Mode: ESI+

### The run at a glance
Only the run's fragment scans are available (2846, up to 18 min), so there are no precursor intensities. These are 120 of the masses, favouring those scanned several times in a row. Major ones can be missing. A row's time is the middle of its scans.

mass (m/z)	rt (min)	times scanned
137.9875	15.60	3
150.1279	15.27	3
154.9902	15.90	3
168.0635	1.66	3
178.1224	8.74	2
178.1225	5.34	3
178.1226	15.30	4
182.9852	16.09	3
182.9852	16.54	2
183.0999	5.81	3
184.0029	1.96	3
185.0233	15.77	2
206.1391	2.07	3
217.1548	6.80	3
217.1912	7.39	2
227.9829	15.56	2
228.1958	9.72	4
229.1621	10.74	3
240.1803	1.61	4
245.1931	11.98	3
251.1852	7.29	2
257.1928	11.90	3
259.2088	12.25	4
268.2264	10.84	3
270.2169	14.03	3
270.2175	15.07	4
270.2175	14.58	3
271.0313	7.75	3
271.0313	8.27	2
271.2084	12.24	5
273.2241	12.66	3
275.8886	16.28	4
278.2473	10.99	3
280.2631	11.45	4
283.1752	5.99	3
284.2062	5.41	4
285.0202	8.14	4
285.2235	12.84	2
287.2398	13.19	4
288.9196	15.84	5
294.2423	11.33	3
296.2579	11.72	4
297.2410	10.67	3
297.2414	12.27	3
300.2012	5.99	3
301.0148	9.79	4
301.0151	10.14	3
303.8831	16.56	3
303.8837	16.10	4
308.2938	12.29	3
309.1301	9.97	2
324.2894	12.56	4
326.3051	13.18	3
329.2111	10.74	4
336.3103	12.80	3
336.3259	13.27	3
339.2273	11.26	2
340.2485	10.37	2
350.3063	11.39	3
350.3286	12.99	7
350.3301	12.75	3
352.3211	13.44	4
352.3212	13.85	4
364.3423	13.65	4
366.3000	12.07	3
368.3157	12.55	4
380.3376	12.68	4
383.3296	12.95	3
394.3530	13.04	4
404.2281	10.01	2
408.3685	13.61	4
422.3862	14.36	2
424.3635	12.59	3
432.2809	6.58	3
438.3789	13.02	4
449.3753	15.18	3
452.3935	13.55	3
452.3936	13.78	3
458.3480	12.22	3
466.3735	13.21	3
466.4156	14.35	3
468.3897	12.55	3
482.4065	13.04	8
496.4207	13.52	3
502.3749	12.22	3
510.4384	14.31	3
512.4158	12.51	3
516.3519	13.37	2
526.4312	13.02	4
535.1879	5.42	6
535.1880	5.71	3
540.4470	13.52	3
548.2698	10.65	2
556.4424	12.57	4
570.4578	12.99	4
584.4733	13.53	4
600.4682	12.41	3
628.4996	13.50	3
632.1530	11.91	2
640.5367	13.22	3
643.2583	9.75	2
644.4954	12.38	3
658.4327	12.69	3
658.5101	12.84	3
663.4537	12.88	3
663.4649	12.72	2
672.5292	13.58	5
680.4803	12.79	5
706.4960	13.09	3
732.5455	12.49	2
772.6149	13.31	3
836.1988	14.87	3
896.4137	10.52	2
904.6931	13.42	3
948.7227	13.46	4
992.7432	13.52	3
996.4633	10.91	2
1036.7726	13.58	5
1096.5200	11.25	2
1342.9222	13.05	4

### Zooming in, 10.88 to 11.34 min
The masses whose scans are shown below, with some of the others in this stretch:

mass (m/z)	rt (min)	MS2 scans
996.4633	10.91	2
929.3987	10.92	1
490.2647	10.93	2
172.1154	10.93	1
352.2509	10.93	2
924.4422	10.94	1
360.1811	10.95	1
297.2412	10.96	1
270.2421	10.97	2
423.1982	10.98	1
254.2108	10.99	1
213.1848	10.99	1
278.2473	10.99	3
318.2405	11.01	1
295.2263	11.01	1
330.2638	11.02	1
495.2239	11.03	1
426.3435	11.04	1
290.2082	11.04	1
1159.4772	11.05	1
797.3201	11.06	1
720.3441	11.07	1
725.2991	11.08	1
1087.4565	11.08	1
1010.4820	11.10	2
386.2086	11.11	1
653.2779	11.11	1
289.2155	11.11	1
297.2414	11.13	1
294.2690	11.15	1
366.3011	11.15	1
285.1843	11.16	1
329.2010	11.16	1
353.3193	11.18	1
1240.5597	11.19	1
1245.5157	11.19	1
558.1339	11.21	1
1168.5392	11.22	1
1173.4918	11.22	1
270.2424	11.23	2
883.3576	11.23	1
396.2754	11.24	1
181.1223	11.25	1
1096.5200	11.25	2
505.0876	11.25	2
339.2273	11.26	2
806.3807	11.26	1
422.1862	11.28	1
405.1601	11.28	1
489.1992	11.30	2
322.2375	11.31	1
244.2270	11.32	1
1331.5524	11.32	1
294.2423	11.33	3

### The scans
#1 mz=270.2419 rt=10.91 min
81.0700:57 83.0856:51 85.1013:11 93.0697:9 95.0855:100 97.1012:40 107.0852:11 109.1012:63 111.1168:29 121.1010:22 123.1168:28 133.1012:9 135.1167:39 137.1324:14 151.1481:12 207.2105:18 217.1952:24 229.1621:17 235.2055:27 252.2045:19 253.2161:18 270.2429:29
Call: Ion formula C16H32NO2+; adduct and structure open. Confidence 0.99.
Peak assignments:
- 81.0700 = C6H9+
- 83.0856 = C6H11+
- 85.1013 = C6H13+
- 93.0697 = C7H9+
- 95.0855 = C7H11+
- 97.1012 = C7H13+
- 107.0852 = C8H11+
- 109.1012 = C8H13+
- 111.1168 = C8H15+
- 121.1010 = C9H13+
- 123.1168 = C9H15+
- 133.1012 = C10H13+
- 135.1167 = C10H15+
- 137.1324 = C10H17+
- 151.1481 = C11H19+
- 207.2105 = C15H27+ loss of CH5NO2
- 217.1952 = C16H25+ loss of 2 H2O + NH3
- 235.2055 = C16H27O+ loss of H2O + NH3
- 253.2161 = C16H29O2+ loss of NH3
- 270.2429 = C16H32NO2+ (precursor)

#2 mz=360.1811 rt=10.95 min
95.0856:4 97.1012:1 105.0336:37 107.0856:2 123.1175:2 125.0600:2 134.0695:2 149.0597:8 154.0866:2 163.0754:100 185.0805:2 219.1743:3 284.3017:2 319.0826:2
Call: C20H26NO5+; most likely C20H22O5 as [M+NH4]+. No structure assigned. Confidence 0.92. Class: Benzene and substituted derivatives.
Peak assignments:
- 95.0856 = C7H11+
- 105.0336 = C7H5O+
- 149.0597 = C9H9O2+
- 163.0754 = C10H11O2+

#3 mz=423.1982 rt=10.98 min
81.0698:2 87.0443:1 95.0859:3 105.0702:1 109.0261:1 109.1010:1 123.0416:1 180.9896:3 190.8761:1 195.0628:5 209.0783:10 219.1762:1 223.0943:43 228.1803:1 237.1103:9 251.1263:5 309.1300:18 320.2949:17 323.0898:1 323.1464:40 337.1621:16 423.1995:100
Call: Ion formula probably C20H32NaO8+. Confidence 0.79.
Peak assignments:
- 81.0698 = C6H9+
- 95.0859 = C7H11+
- 195.0628 = C8H12NaO4+
- 209.0783 = C9H14NaO4+
- 223.0943 = C10H16NaO4+
- 237.1103 = C11H18NaO4+
- 251.1263 = C12H20NaO4+
- 309.1300 = C14H22NaO6+
- 323.1464 = C15H24NaO6+
- 337.1621 = C16H26NaO6+ loss of C4H6O2
- 423.1995 = C20H32NaO8+ (precursor)

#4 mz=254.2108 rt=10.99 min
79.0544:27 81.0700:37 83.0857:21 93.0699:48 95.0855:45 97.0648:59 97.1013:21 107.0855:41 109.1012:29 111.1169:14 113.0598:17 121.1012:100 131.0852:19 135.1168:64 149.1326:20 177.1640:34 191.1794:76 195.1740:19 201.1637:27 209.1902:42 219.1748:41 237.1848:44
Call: Ion formula probably C15H28NO2+. Confidence 0.81.
Peak assignments:
- 79.0544 = C6H7+
- 81.0700 = C6H9+
- 83.0857 = C6H11+
- 93.0699 = C7H9+
- 95.0855 = C7H11+
- 97.0648 = C6H9O+
- 97.1013 = C7H13+
- 107.0855 = C8H11+
- 109.1012 = C8H13+
- 111.1169 = C8H15+
- 113.0598 = C6H9O2+
- 121.1012 = C9H13+
- 131.0852 = C10H11+
- 135.1168 = C10H15+
- 149.1326 = C11H17+
- 177.1640 = C13H21+ loss of C2H7NO2
- 191.1794 = C14H23+ loss of CH5NO2
- 195.1740 = C13H23O+ loss of C2H5NO
- 201.1637 = C15H21+ loss of 2 H2O + NH3
- 209.1902 = C14H25O+ loss of CH3NO
- 219.1748 = C15H23O+ loss of H2O + NH3
- 237.1848 = C15H25O2+ loss of NH3

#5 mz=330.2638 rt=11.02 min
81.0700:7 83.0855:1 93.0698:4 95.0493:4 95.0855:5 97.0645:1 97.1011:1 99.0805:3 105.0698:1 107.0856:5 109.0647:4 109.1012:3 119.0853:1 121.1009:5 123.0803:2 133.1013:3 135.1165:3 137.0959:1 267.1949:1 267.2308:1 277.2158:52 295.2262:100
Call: Ion formula C18H36NO4+; adduct and structure open. Confidence 1.00.
Peak assignments:
- 81.0700 = C6H9+
- 93.0698 = C7H9+
- 95.0493 = C6H7O+
- 95.0855 = C7H11+
- 107.0856 = C8H11+
- 121.1009 = C9H13+
- 277.2158 = C18H29O2+ loss of 2 H2O + NH3
- 295.2262 = C18H31O3+ loss of H2O + NH3

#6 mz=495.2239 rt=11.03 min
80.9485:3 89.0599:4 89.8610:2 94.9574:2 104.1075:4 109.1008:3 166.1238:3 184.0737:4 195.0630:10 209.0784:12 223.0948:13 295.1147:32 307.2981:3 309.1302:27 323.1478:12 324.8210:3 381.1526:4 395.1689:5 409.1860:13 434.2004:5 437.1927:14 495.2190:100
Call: Low-mass fragments fit 109.1008 C8H13+, 104.1075 C5H14NO+, 89.0599 C4H9O2+.

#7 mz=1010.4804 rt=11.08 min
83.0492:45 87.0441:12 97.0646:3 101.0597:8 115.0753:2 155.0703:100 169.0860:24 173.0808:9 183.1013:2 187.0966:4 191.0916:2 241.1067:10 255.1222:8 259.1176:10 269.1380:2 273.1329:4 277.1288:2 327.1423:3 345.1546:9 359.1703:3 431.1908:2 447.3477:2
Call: Low-mass fragments fit 155.0703 C8H11O3+, 101.0597 C5H9O2+, 87.0441 C4H7O2+, 83.0492 C5H7O+.

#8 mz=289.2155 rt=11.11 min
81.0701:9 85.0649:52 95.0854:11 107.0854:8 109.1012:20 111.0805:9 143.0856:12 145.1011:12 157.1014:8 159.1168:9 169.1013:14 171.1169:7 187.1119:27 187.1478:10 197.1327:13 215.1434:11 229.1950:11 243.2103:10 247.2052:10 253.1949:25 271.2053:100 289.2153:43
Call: Ion formula C19H29O2+; adduct and structure open. Confidence 1.00.
Peak assignments:
- 81.0701 = C6H9+
- 85.0649 = C5H9O+
- 95.0854 = C7H11+
- 107.0854 = C8H11+
- 109.1012 = C8H13+
- 111.0805 = C7H11O+
- 143.0856 = C11H11+
- 145.1011 = C11H13+
- 157.1014 = C12H13+
- 159.1168 = C12H15+
- 171.1169 = C13H15+
- 187.1119 = C13H15O+
- 187.1478 = C14H19+
- 215.1434 = C15H19O+ loss of C4H10O
- 229.1950 = C17H25+ loss of C2H4O2
- 243.2103 = C18H27+ loss of CH2O2
- 247.2052 = C17H27O+ loss of C2H2O
- 253.1949 = C19H25+ loss of 2 H2O
- 271.2053 = C19H27O+ loss of H2O
- 289.2153 = C19H29O2+ (precursor)

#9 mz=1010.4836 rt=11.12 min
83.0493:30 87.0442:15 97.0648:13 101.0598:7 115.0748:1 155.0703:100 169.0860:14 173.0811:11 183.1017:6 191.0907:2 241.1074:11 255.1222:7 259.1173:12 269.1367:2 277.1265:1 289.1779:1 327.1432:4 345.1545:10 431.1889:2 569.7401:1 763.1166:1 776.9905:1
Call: Low-mass fragments fit 155.0703 C8H11O3+, 101.0598 C5H9O2+, 97.0648 C6H9O+, 87.0442 C4H7O2+, 83.0493 C5H7O+.

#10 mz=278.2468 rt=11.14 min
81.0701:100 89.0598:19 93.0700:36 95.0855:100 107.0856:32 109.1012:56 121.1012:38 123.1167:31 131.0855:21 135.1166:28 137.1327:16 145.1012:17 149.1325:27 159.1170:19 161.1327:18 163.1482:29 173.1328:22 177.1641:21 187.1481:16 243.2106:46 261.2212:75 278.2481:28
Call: Ion formula C18H32NO+; adduct and structure open. Confidence 0.96.
Peak assignments:
- 81.0701 = C6H9+
- 93.0700 = C7H9+
- 95.0855 = C7H11+
- 107.0856 = C8H11+
- 109.1012 = C8H13+
- 121.1012 = C9H13+
- 123.1167 = C9H15+
- 131.0855 = C10H11+
- 135.1166 = C10H15+
- 137.1327 = C10H17+
- 145.1012 = C11H13+
- 149.1325 = C11H17+
- 161.1327 = C12H17+
- 163.1482 = C12H19+
- 177.1641 = C13H21+
- 243.2106 = C18H27+ loss of H2O + NH3
- 261.2212 = C18H29O+ loss of NH3
- 278.2481 = C18H32NO+ (precursor)

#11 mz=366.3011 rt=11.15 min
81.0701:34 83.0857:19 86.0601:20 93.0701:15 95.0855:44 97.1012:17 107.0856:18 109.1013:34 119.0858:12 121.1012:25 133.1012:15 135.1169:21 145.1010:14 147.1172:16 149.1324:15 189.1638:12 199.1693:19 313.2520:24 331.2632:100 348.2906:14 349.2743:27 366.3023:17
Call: Ion formula C22H40NO3+; adduct and structure open. Confidence 1.00.
Peak assignments:
- 81.0701 = C6H9+
- 83.0857 = C6H11+
- 93.0701 = C7H9+
- 95.0855 = C7H11+
- 97.1012 = C7H13+
- 107.0856 = C8H11+
- 109.1013 = C8H13+
- 119.0858 = C9H11+
- 121.1012 = C9H13+
- 133.1012 = C10H13+
- 135.1169 = C10H15+
- 145.1010 = C11H13+
- 147.1172 = C11H15+
- 149.1324 = C11H17+
- 189.1638 = C14H21+
- 199.1693 = C12H23O2+
- 313.2520 = C22H33O+ loss of 2 H2O + NH3
- 331.2632 = C22H35O2+ loss of H2O + NH3
- 348.2906 = C22H38NO2+ loss of H2O
- 349.2743 = C22H37O3+ loss of NH3
- 366.3023 = C22H40NO3+ (precursor)

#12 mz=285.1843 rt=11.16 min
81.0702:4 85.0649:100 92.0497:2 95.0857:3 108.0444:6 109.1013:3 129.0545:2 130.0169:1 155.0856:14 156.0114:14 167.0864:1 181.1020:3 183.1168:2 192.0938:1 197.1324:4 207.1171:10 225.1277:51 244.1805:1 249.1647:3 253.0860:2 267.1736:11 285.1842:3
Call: Ion formula C19H25O2+; adduct and structure open. Confidence 1.00.
Peak assignments:
- 85.0649 = C5H9O+
- 155.0856 = C12H11+
- 207.1171 = C16H15+
- 225.1277 = C16H17O+ loss of C3H8O
- 267.1736 = C19H23O+ loss of H2O
- 285.1842 = C19H25O2+ (precursor)

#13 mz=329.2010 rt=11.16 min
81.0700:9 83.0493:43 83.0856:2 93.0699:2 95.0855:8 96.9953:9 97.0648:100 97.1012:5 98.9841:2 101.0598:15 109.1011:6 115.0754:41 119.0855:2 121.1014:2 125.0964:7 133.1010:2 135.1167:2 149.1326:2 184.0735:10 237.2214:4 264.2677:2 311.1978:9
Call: Low-mass fragments fit 125.0964 C8H13O+, 115.0754 C6H11O2+, 109.1011 C8H13+, 101.0598 C5H9O2+, 97.0648 C6H9O+, 95.0855 C7H11+, 83.0493 C5H7O+, 81.0700 C6H9+.

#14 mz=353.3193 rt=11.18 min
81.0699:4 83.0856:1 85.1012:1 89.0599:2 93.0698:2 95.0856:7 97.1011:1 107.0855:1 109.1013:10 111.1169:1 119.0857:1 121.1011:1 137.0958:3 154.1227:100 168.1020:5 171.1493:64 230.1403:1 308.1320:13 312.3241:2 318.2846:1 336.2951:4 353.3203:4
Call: Low-mass fragments fit 109.1013 C8H13+, 95.0856 C7H11+.

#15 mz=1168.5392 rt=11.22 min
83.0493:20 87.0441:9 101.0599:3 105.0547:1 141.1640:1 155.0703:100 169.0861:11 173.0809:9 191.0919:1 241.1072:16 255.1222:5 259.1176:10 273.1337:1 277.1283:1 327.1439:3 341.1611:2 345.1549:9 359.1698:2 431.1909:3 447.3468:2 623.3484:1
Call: Low-mass fragments fit 155.0703 C8H11O3+, 87.0441 C4H7O2+, 83.0493 C5H7O+.

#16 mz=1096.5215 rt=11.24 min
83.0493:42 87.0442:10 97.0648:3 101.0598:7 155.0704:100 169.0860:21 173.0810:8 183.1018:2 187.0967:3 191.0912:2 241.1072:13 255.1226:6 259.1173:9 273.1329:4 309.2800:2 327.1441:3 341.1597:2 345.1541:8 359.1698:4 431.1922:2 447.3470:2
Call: Low-mass fragments fit 155.0704 C8H11O3+, 101.0598 C5H9O2+, 87.0442 C4H7O2+, 83.0493 C5H7O+.

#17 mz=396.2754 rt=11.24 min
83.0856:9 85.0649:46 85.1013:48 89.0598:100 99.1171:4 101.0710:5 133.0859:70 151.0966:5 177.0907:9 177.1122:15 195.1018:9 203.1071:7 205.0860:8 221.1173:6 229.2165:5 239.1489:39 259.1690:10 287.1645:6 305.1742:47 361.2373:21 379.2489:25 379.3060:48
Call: C22H38NO5+; most likely C22H34O5 as [M+NH4]+. No structure assigned. Confidence 0.80.
Peak assignments:
- 83.0856 = C6H11+
- 85.0649 = C5H9O+
- 85.1013 = C6H13+
- 99.1171 = C7H15+
- 151.0966 = C6H15O4+
- 177.0907 = C11H13O2+
- 195.1018 = C11H15O3+
- 203.1071 = C13H15O2+
- 205.0860 = C12H13O3+
- 221.1173 = C13H17O3+
- 229.2165 = C14H29O2+
- 361.2373 = C22H33O4+ loss of H2O + NH3
- 379.2489 = C22H35O5+ loss of NH3

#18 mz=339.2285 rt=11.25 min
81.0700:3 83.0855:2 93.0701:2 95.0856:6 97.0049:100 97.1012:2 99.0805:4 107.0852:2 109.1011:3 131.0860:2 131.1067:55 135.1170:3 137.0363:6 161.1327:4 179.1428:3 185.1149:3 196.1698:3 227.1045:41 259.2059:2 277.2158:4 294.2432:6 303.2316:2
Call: Low-mass fragments fit 131.1067 C7H15O2+, 95.0856 C7H11+. Ranked ion formulas (unconfirmed): C16H36O5P+ 0.09.

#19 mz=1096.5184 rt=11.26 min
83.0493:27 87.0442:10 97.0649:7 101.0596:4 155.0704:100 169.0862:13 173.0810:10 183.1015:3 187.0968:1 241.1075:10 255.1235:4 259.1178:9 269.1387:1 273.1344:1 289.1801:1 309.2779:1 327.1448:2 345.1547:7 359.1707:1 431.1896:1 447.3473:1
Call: Low-mass fragments fit 155.0704 C8H11O3+, 97.0649 C6H9O+, 87.0442 C4H7O2+, 83.0493 C5H7O+.

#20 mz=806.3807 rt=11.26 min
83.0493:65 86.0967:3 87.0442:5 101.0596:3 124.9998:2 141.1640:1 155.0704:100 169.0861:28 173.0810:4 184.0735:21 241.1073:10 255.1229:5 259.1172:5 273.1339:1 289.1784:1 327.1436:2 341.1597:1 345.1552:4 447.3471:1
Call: Low-mass fragments fit 155.0704 C8H11O3+, 87.0442 C4H7O2+, 83.0493 C5H7O+.

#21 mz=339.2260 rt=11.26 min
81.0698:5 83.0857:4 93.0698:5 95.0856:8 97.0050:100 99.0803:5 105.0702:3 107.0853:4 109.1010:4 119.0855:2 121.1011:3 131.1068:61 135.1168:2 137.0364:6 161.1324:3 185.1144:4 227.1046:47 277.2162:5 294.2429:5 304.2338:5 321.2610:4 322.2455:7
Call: Low-mass fragments fit 131.1068 C7H15O2+, 95.0856 C7H11+, 93.0698 C7H9+.

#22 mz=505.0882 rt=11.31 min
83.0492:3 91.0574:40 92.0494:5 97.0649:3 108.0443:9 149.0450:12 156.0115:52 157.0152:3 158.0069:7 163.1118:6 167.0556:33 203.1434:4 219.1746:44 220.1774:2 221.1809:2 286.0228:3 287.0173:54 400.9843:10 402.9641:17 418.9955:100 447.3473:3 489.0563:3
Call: Low-mass fragments fit 163.1118 C11H15O+, 108.0443 C6H6NO+, 92.0494 C6H6N+.

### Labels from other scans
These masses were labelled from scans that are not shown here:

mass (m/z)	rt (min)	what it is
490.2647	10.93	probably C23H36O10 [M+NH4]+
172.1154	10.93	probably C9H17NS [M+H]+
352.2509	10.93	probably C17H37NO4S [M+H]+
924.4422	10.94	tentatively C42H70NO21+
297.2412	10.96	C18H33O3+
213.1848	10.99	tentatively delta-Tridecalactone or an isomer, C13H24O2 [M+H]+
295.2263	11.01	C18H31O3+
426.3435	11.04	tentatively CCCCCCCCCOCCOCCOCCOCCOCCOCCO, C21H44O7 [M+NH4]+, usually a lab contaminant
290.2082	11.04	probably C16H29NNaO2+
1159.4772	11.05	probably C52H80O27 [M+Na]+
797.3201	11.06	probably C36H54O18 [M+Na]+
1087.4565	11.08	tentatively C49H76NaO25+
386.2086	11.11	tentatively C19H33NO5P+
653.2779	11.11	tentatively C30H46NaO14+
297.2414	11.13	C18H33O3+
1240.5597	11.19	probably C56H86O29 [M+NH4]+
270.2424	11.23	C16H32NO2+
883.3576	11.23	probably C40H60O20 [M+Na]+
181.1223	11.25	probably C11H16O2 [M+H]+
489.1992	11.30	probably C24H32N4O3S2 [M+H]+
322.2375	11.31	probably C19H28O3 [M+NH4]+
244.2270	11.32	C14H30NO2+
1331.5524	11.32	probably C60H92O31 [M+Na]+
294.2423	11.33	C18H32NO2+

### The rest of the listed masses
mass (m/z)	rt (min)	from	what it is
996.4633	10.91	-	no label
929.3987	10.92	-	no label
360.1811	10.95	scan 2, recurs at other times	probably C20H22O5 [M+NH4]+ (perhaps background, or a peak's tail)
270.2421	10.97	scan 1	C16H32NO2+
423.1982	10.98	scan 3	tentatively C20H32NaO8+
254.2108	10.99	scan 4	tentatively C15H28NO2+
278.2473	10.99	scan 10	C18H32NO+
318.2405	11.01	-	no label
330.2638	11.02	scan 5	C18H36NO4+
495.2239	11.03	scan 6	no label
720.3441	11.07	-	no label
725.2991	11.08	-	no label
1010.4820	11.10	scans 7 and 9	no label
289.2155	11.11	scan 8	C19H29O2+
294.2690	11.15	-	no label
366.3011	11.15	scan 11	C22H40NO3+
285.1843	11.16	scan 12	C19H25O2+
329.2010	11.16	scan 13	no label
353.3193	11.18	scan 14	no label
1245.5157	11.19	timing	probably [M+Na]+ of the molecule that gives 1240.5597 (C56H86O29)
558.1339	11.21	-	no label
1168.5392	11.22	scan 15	no label
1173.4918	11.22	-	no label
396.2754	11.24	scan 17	probably C22H34O5 [M+NH4]+
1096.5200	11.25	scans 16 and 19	no label
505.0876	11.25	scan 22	no label
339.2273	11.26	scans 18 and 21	no label
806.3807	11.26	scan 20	no label
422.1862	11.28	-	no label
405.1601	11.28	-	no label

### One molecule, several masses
- At 11.19 min, 2 masses probably come from one molecule, C56H86O29: 1240.5597 [M+NH4]+ and 1245.5157 [M+Na]+.